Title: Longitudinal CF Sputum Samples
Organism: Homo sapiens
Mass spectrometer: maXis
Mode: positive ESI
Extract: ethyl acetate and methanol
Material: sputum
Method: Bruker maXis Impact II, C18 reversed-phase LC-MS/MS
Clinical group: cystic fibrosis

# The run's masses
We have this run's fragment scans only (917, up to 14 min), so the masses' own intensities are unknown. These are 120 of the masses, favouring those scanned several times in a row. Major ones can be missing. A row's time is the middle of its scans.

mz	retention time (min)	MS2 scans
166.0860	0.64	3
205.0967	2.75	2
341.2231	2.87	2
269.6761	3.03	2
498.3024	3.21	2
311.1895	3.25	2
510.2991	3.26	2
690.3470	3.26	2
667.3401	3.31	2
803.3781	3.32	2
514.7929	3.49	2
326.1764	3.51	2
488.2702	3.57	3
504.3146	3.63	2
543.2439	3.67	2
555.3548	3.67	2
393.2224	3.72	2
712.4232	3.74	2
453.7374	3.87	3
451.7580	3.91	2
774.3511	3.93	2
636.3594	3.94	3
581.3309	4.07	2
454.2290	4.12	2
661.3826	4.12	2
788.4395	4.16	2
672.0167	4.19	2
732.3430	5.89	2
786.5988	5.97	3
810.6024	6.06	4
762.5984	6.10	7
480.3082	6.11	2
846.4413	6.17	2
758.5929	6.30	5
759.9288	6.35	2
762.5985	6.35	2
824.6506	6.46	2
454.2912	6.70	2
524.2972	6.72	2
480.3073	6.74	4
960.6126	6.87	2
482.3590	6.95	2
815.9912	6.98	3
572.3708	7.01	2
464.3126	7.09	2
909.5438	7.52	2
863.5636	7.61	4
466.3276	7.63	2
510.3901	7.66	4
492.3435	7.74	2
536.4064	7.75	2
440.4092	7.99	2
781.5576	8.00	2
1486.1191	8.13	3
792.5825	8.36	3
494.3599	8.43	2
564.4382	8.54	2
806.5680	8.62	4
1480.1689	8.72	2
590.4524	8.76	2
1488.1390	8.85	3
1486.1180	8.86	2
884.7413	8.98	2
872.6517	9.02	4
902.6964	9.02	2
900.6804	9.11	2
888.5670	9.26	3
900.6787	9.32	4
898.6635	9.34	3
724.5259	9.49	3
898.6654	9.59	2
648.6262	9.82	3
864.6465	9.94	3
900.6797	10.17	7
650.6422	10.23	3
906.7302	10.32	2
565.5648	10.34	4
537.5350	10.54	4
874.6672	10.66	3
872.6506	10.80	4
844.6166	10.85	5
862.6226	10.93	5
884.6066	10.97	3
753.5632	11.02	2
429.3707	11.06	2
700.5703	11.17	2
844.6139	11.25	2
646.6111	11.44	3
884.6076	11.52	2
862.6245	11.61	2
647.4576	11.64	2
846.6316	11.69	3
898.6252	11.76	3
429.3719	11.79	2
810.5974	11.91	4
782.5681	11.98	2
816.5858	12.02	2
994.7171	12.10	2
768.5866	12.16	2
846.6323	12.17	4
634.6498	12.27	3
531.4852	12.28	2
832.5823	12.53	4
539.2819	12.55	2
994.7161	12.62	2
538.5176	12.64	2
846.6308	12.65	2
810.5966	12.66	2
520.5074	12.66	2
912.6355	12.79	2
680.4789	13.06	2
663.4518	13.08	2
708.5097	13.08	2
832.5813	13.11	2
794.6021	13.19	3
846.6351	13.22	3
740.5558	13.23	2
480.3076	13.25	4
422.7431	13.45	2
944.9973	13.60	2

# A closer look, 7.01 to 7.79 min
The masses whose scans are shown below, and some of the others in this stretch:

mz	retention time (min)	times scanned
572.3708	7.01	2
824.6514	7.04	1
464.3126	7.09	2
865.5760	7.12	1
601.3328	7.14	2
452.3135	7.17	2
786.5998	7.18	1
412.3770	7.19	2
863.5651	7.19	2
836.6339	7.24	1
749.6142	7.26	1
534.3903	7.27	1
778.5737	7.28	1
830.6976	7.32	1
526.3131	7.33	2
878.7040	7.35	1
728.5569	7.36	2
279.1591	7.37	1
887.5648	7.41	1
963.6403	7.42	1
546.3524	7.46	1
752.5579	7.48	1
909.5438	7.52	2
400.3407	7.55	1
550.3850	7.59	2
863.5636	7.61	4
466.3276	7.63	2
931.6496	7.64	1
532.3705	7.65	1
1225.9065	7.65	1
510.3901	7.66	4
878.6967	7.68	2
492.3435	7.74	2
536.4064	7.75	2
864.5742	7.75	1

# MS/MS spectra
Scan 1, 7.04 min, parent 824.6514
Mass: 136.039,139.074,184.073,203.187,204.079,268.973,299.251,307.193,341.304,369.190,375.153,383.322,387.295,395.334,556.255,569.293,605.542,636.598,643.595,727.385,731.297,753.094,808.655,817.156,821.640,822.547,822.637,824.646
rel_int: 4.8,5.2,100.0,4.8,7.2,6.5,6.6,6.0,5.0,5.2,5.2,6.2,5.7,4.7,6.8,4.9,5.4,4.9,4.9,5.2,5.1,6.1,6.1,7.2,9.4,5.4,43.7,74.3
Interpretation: ether phosphatidylcholine; PC O-40:4; C48H90NO7P; [M+H]+.
Assigned peaks:
  136.039 = C7H6NO2+
  139.074 = C8H11O2+
  341.304 = C21H41O3+
  824.646 = C48H91NO7P+ precursor

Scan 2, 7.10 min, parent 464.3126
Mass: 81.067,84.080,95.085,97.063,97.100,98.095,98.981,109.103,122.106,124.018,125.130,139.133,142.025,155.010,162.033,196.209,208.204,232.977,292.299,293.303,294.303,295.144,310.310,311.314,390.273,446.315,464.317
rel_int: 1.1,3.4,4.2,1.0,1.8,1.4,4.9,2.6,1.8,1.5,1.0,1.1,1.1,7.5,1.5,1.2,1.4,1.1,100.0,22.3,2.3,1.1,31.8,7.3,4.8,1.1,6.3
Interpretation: LPE O-18:2, C23H46NO6P, [M+H]+ (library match). Double-bond position and branching are not determined. Belongs to ether lysophosphatidylethanolamine.
Assigned peaks:
  155.010 = C3H8O5P+
  292.299 = C20H38N+
  310.310 = C20H40NO+
  390.273 = C20H41NO4P+ (loss of C3H6O2)
  464.317 = C23H47NO6P+ precursor

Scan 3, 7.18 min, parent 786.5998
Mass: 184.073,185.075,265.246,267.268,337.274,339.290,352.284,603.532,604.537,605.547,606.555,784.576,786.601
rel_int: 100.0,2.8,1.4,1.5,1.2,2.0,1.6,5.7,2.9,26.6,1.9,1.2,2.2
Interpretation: Lipid: PC 36:2 (C44H84NO8P, [M+H]+). Sum composition; the individual chains are not resolved.
Assigned peaks:
  603.532 = C39H71O4+
  605.547 = C39H73O4+
  786.601 = C44H85NO8P+ precursor

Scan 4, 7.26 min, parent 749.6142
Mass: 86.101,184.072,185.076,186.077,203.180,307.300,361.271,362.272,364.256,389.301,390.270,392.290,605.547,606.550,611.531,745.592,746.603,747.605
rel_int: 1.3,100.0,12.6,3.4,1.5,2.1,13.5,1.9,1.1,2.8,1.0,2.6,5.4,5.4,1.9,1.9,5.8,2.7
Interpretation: Candidate ion formulas, none certain: C41H86N2O7P+ 0.22. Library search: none.

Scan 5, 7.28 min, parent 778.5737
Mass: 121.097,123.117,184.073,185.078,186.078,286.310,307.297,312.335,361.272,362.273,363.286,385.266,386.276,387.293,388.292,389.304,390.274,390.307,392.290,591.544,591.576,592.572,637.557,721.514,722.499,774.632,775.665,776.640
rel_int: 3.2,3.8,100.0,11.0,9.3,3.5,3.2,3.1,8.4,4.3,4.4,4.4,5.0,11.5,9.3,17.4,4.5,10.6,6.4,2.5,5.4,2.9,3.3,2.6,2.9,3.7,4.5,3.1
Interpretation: Ion formula C45H81NO7P+; adduct and structure open. Estimated probability 0.96. Likely class: Glycerophospholipids.
Assigned peaks:
  361.272 = C23H37O3+
  363.286 = C23H39O3+
  387.293 = C28H37N+•
  389.304 = C25H41O3+
  390.274 = C20H41NO4P+
  392.290 = C20H43NO4P+

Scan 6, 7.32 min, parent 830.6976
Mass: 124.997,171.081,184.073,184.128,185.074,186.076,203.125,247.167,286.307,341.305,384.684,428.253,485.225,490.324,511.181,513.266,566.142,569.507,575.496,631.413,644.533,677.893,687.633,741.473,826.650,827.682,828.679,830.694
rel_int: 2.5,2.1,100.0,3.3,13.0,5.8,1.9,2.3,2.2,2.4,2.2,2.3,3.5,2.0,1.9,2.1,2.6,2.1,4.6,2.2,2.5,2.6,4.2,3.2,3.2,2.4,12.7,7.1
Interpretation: Level 3: PC O-40:1 | C48H96NO7P | [M+H]+.

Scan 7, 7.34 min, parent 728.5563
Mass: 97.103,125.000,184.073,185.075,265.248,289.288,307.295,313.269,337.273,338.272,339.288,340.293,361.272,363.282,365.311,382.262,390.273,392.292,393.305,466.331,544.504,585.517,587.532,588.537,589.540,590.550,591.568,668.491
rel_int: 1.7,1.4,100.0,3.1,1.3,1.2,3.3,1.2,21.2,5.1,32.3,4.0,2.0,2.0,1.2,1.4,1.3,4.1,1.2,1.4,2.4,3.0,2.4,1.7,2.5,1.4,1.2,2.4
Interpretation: Ion formula C41H79NO7P+; adduct and structure open. Estimated probability 1.00. Likely class: Glycerophospholipids.
Assigned peaks:
  337.273 = C21H37O3+
  339.288 = C21H39O3+

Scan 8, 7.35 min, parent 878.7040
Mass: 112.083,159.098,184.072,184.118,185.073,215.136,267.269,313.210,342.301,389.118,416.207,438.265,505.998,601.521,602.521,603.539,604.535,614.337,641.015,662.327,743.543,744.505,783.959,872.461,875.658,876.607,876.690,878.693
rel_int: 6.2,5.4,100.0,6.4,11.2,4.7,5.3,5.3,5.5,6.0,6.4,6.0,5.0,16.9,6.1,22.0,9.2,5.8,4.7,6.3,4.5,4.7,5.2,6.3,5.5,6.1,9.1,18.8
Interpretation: C52H97NO7P+; most likely C52H96NO7P as [M+H]+. No structure assigned. This scan alone may not settle the call. Estimated probability 0.75.
Assigned peaks:
  267.269 = C18H35O+
  342.301 = C20H40NO3+
  438.265 = C27H36NO4+
  601.521 = C39H69O4+
  878.693 = C52H97NO7P+ precursor

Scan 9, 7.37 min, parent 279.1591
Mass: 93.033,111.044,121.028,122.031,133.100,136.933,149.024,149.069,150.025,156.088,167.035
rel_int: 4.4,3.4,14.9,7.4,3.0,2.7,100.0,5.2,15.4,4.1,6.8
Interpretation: C16H23O4+; most likely C16H22O4 as [M+H]+. No structure assigned. Estimated probability 1.00.
Structure candidates for C16H22O4 [M+H]+, most likely first:
  0.07 Octyl hydrogen phthalate, CCCCCCCCOC(=O)c1ccccc1C(=O)O
  0.07 Dibutyl phthalate, CCCCOC(=O)c1ccccc1C(=O)OCCCC
  0.03 Butyl isobutyl phthalate, CCCCOC(=O)c1ccccc1C(=O)OCC(C)C
  0.83 none of these
Assigned peaks:
  93.033 = C6H5O+
  121.028 = C7H5O2+
  149.024 = C8H5O3+

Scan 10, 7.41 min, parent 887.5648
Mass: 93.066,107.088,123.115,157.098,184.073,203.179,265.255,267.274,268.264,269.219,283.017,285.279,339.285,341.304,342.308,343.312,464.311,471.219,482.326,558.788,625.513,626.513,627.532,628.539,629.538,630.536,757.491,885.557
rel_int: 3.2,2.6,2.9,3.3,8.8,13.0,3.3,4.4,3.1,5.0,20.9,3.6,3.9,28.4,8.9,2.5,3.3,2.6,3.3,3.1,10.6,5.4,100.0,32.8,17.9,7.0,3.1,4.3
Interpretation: C47H84O13P+; most likely C47H83O13P as [M+H]+. No structure assigned. Estimated probability 0.94. Likely class: Glycerophospholipids.
Assigned peaks:
  203.179 = C15H23+
  341.304 = C21H41O3+
  627.532 = C41H71O4+
  628.539 = C41H72O4+•

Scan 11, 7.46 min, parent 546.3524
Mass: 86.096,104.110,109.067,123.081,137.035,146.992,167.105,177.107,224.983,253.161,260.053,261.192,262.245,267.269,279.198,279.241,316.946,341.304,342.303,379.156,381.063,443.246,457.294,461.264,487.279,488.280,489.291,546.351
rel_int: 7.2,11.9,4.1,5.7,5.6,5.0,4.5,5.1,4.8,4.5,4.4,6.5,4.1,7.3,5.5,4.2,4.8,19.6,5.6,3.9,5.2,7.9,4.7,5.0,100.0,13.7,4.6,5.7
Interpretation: Lipid LPC 18:0 (C26H54NO7P, [M+Na]+); chains and positions are not fixed. Estimated probability 0.93.
Assigned peaks:
  86.096 = C5H12N+
  123.081 = C8H11O+
  167.105 = C8H16NaO2+
  267.269 = C18H35O+
  341.304 = C21H41O3+
  461.264 = C21H43NaO7P+ (loss of C5H11N)
  487.279 = C23H45NaO7P+ (loss of C3H9N)
  489.291 = C23H47NaO7P+ (loss of C3H7N)
  546.351 = C26H54NNaO7P+ precursor

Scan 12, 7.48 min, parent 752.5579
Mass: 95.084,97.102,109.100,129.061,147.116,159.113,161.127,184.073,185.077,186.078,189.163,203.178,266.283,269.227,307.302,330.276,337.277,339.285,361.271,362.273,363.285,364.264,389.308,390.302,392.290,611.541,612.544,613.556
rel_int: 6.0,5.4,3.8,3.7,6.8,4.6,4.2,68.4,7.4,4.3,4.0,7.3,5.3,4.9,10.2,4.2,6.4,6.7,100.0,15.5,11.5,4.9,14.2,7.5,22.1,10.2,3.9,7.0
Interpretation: Ion formula C43H79NO7P+; adduct and structure open. Estimated probability 0.99. Likely class: Glycerophospholipids.
Assigned peaks:
  147.116 = C11H15+
  203.178 = C15H23+
  266.283 = C18H36N+
  269.227 = C20H29+
  361.271 = C23H37O3+
  364.264 = C25H34NO+
  389.308 = C28H39N+•
  390.302 = C24H40NO3+
  392.290 = C20H43NO4P+
  611.541 = C41H71O3+
  613.556 = C41H73O3+

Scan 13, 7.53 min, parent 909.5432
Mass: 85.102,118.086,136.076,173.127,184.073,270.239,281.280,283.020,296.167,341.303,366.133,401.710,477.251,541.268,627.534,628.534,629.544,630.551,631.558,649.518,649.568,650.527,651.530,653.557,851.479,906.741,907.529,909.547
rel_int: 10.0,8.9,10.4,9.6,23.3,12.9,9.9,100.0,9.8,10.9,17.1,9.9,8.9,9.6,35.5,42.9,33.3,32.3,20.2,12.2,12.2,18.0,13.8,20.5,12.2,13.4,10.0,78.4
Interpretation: Probably PI 38:4, C47H83O13P, as [M+Na]+. Estimated probability 0.75.
Assigned peaks:
  85.102 = C6H13+
  341.303 = C21H41O3+
  909.547 = C47H83NaO13P+ precursor

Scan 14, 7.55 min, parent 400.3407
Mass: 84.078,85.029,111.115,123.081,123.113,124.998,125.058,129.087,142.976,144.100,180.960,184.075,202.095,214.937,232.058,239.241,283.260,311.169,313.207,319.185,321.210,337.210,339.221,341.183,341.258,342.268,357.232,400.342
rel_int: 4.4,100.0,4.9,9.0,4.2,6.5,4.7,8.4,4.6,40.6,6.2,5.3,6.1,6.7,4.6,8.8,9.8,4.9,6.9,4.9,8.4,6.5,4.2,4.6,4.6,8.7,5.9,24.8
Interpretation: Ion formula C23H46NO4+; adduct and structure open. Estimated probability 0.99. Likely class: Fatty Acyls.
Assigned peaks:
  85.029 = C4H5O2+
  123.081 = C8H11O+
  400.342 = C23H46NO4+ precursor

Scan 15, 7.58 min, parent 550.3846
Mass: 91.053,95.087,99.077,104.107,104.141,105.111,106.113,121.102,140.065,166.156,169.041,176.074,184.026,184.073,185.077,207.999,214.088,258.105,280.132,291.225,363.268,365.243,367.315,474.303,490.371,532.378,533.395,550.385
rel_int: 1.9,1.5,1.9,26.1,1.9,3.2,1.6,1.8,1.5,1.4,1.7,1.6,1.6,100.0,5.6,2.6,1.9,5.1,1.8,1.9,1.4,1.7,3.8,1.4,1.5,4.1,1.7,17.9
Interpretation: Level 3: LPC 20:1 | C28H56NO7P | [M+H]+.
Assigned peaks:
  104.107 = C5H14NO+
  532.378 = C28H55NO6P+ (loss of H2O)
  550.385 = C28H57NO7P+ precursor

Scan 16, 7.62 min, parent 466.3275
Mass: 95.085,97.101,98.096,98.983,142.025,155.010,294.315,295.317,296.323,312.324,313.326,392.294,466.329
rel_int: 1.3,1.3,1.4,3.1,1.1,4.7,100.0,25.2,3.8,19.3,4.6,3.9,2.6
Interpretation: Ion formula C23H49NO6P+; adduct and structure open. Estimated probability 1.00. Likely class: Glycerophospholipids.
Assigned peaks:
  155.010 = C3H8O5P+
  294.315 = C20H40N+
  312.324 = C20H42NO+
  466.329 = C23H49NO6P+ precursor

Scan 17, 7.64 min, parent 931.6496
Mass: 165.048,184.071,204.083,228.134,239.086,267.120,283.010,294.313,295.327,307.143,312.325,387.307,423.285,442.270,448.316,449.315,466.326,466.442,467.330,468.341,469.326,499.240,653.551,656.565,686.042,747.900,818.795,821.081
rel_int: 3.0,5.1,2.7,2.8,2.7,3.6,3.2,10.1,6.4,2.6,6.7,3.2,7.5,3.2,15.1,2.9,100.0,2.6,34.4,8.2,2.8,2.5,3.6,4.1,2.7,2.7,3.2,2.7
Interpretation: Tentative composition C53H92N2O9P+. Estimated probability 0.65.
Assigned peaks:
  294.313 = C20H40N+
  312.325 = C20H42NO+
  448.316 = C23H47NO5P+
  466.326 = C23H49NO6P+

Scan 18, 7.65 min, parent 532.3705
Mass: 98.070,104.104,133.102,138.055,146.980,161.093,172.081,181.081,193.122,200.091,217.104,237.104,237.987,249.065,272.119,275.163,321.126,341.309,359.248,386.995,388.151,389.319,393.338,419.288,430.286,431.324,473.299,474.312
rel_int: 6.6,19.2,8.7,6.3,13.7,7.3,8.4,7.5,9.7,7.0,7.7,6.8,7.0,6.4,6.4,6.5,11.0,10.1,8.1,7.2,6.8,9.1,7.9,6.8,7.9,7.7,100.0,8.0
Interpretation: Elutes with scan 15, and together they fit one molecule, C28H56NO7P, as [M+H]+ there and [M+H-H2O]+ here. Without that clue: Tentatively the lipid LPC O-18:0 (C26H56NO6P, [M+Na]+). Estimated probability 0.55.
Assigned peaks:
  133.102 = C10H13+
  138.055 = C7H8NO2+
  193.122 = C12H17O2+
  341.309 = C24H39N+•
  389.319 = C22H46O3P+
  393.338 = C25H45O3+
  431.324 = C22H49NaO4P+
  473.299 = C23H47NaO6P+ (loss of C3H9N)

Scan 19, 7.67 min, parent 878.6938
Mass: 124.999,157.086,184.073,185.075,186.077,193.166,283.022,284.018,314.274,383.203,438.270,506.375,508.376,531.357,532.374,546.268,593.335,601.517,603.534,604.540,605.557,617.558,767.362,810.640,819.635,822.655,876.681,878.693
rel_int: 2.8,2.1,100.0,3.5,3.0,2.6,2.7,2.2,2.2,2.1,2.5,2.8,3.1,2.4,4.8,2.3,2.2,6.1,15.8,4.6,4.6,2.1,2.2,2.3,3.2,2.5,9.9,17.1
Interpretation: ether phosphatidylcholine; PC O-44:5; C52H96NO7P; [M+H]+.
Assigned peaks:
  532.374 = C28H55NO6P+
  601.517 = C39H69O4+
  603.534 = C39H71O4+
  878.693 = C52H97NO7P+ precursor

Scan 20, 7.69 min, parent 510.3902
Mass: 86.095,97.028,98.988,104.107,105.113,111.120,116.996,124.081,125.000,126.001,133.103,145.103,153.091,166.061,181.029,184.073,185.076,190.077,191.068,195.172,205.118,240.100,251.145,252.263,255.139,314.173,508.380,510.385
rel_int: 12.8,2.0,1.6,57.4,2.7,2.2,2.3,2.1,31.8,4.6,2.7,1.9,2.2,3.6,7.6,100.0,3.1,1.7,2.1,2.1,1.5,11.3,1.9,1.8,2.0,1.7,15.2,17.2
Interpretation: Probably LPC O-18:0, C26H56NO6P, as [M+H]+. Estimated probability 0.74.
Assigned peaks:
  86.095 = C5H12N+
  104.107 = C5H14NO+
  125.000 = C2H6O4P+

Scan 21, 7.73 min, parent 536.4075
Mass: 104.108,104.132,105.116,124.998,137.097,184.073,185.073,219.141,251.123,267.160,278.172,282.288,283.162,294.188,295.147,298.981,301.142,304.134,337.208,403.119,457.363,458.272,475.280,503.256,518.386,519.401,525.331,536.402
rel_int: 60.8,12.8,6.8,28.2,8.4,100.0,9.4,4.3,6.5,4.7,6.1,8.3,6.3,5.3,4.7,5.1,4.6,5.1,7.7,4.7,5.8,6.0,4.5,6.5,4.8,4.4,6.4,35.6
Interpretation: C28H59NO6P+; most likely C28H58NO6P as [M+H]+. No structure assigned. Estimated probability 0.83. Likely class: Glycerophospholipids.
Structure candidates for C28H58NO6P [M+H]+, most likely first:
  0.10 CCCCCCCCCCCCCCCCCCOCC(CP(=O)([O-])OCC[N+](C)(C)C)OC(C)=O
  0.90 none of these
Assigned peaks:
  104.108 = C5H14NO+
  536.402 = C28H59NO6P+ precursor

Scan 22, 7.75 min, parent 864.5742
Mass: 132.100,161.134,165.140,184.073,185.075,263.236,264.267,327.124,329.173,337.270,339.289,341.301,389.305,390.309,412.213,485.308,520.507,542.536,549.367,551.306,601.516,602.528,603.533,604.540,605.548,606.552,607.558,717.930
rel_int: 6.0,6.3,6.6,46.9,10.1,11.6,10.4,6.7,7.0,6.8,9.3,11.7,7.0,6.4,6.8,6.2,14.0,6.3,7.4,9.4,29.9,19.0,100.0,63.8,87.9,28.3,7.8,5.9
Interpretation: Tentatively the lipid PS 42:6 (C48H82NO10P, [M+H]+). Estimated probability 0.58.
Assigned peaks:
  263.236 = C18H31O+
  264.267 = C18H34N+
  339.289 = C21H39O3+
  389.305 = C25H41O3+
  412.213 = C24H30NO5+
  520.507 = C34H66NO2+
  549.367 = C32H54O5P+
  601.516 = C39H69O4+
  603.533 = C39H71O4+
  604.540 = C35H75NO4P+
  605.548 = C39H73O4+

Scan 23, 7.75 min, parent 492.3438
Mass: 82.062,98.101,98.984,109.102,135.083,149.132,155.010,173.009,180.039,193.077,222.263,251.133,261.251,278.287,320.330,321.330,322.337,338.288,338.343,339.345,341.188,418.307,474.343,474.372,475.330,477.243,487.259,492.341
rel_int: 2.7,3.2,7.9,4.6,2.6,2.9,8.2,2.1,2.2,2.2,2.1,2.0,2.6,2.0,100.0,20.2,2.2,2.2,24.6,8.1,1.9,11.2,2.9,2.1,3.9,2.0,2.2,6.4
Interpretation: Probably LPE O-20:2, C25H50NO6P, as [M+H]+. Estimated probability 0.86.
Assigned peaks:
  98.984 = H4O4P+
  155.010 = C3H8O5P+
  320.330 = C22H42N+
  338.343 = C22H44NO+
  418.307 = C22H45NO4P+ (loss of C3H6O2)
  492.341 = C25H51NO6P+ precursor

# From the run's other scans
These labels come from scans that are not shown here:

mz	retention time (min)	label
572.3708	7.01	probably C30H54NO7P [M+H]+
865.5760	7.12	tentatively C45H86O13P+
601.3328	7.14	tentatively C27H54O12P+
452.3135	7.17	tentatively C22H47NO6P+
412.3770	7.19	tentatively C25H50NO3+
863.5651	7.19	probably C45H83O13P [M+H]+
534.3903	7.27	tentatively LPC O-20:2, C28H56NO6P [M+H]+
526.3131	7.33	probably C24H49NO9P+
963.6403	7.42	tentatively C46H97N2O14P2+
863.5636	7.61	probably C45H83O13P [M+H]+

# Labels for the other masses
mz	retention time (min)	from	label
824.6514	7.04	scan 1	PC O-40:4, C48H90NO7P [M+H]+
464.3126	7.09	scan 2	putatively LPE O-18:2, C23H46NO6P [M+H]+
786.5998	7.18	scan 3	PC 36:2, C44H84NO8P [M+H]+
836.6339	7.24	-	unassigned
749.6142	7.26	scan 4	unassigned
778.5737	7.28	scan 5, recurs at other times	C45H81NO7P+ (perhaps background, or a peak's tail)
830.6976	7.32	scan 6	PC O-40:1, C48H96NO7P [M+H]+
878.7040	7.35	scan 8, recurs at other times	probably C52H96NO7P [M+H]+ (perhaps background, or a peak's tail)
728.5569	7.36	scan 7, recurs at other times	C41H79NO7P+ (perhaps background, or a peak's tail)
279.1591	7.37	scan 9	probably C16H22O4 [M+H]+
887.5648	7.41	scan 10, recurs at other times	probably C47H83O13P [M+H]+ (perhaps background, or a peak's tail)
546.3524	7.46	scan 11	LPC 18:0, C26H54NO7P [M+Na]+
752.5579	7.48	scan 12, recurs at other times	C43H79NO7P+ (perhaps background, or a peak's tail)
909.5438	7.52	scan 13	likely PI 38:4, C47H83O13P [M+Na]+
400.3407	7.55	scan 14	C23H46NO4+
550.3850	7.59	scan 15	LPC 20:1, C28H56NO7P [M+H]+
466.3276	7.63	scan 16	C23H49NO6P+
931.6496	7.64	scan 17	tentatively C53H92N2O9P+
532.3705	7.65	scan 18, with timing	probably [M+Na]+ of the molecule that gives 510.3901 (likely LPC O-18:0)
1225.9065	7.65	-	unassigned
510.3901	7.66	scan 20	likely LPC O-18:0, C26H56NO6P [M+H]+
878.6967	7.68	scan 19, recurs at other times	PC O-44:5, C52H96NO7P [M+H]+ (perhaps background, or a peak's tail)
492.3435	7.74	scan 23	likely LPE O-20:2, C25H50NO6P [M+H]+
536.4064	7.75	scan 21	probably C28H58NO6P [M+H]+
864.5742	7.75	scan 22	tentatively PS 42:6, C48H82NO10P [M+H]+

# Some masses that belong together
- At 7.66 min, 2 masses probably come from one molecule, likely LPC O-18:0 (C26H56NO6P): 510.3901 [M+H]+ and 532.3705 [M+Na]+.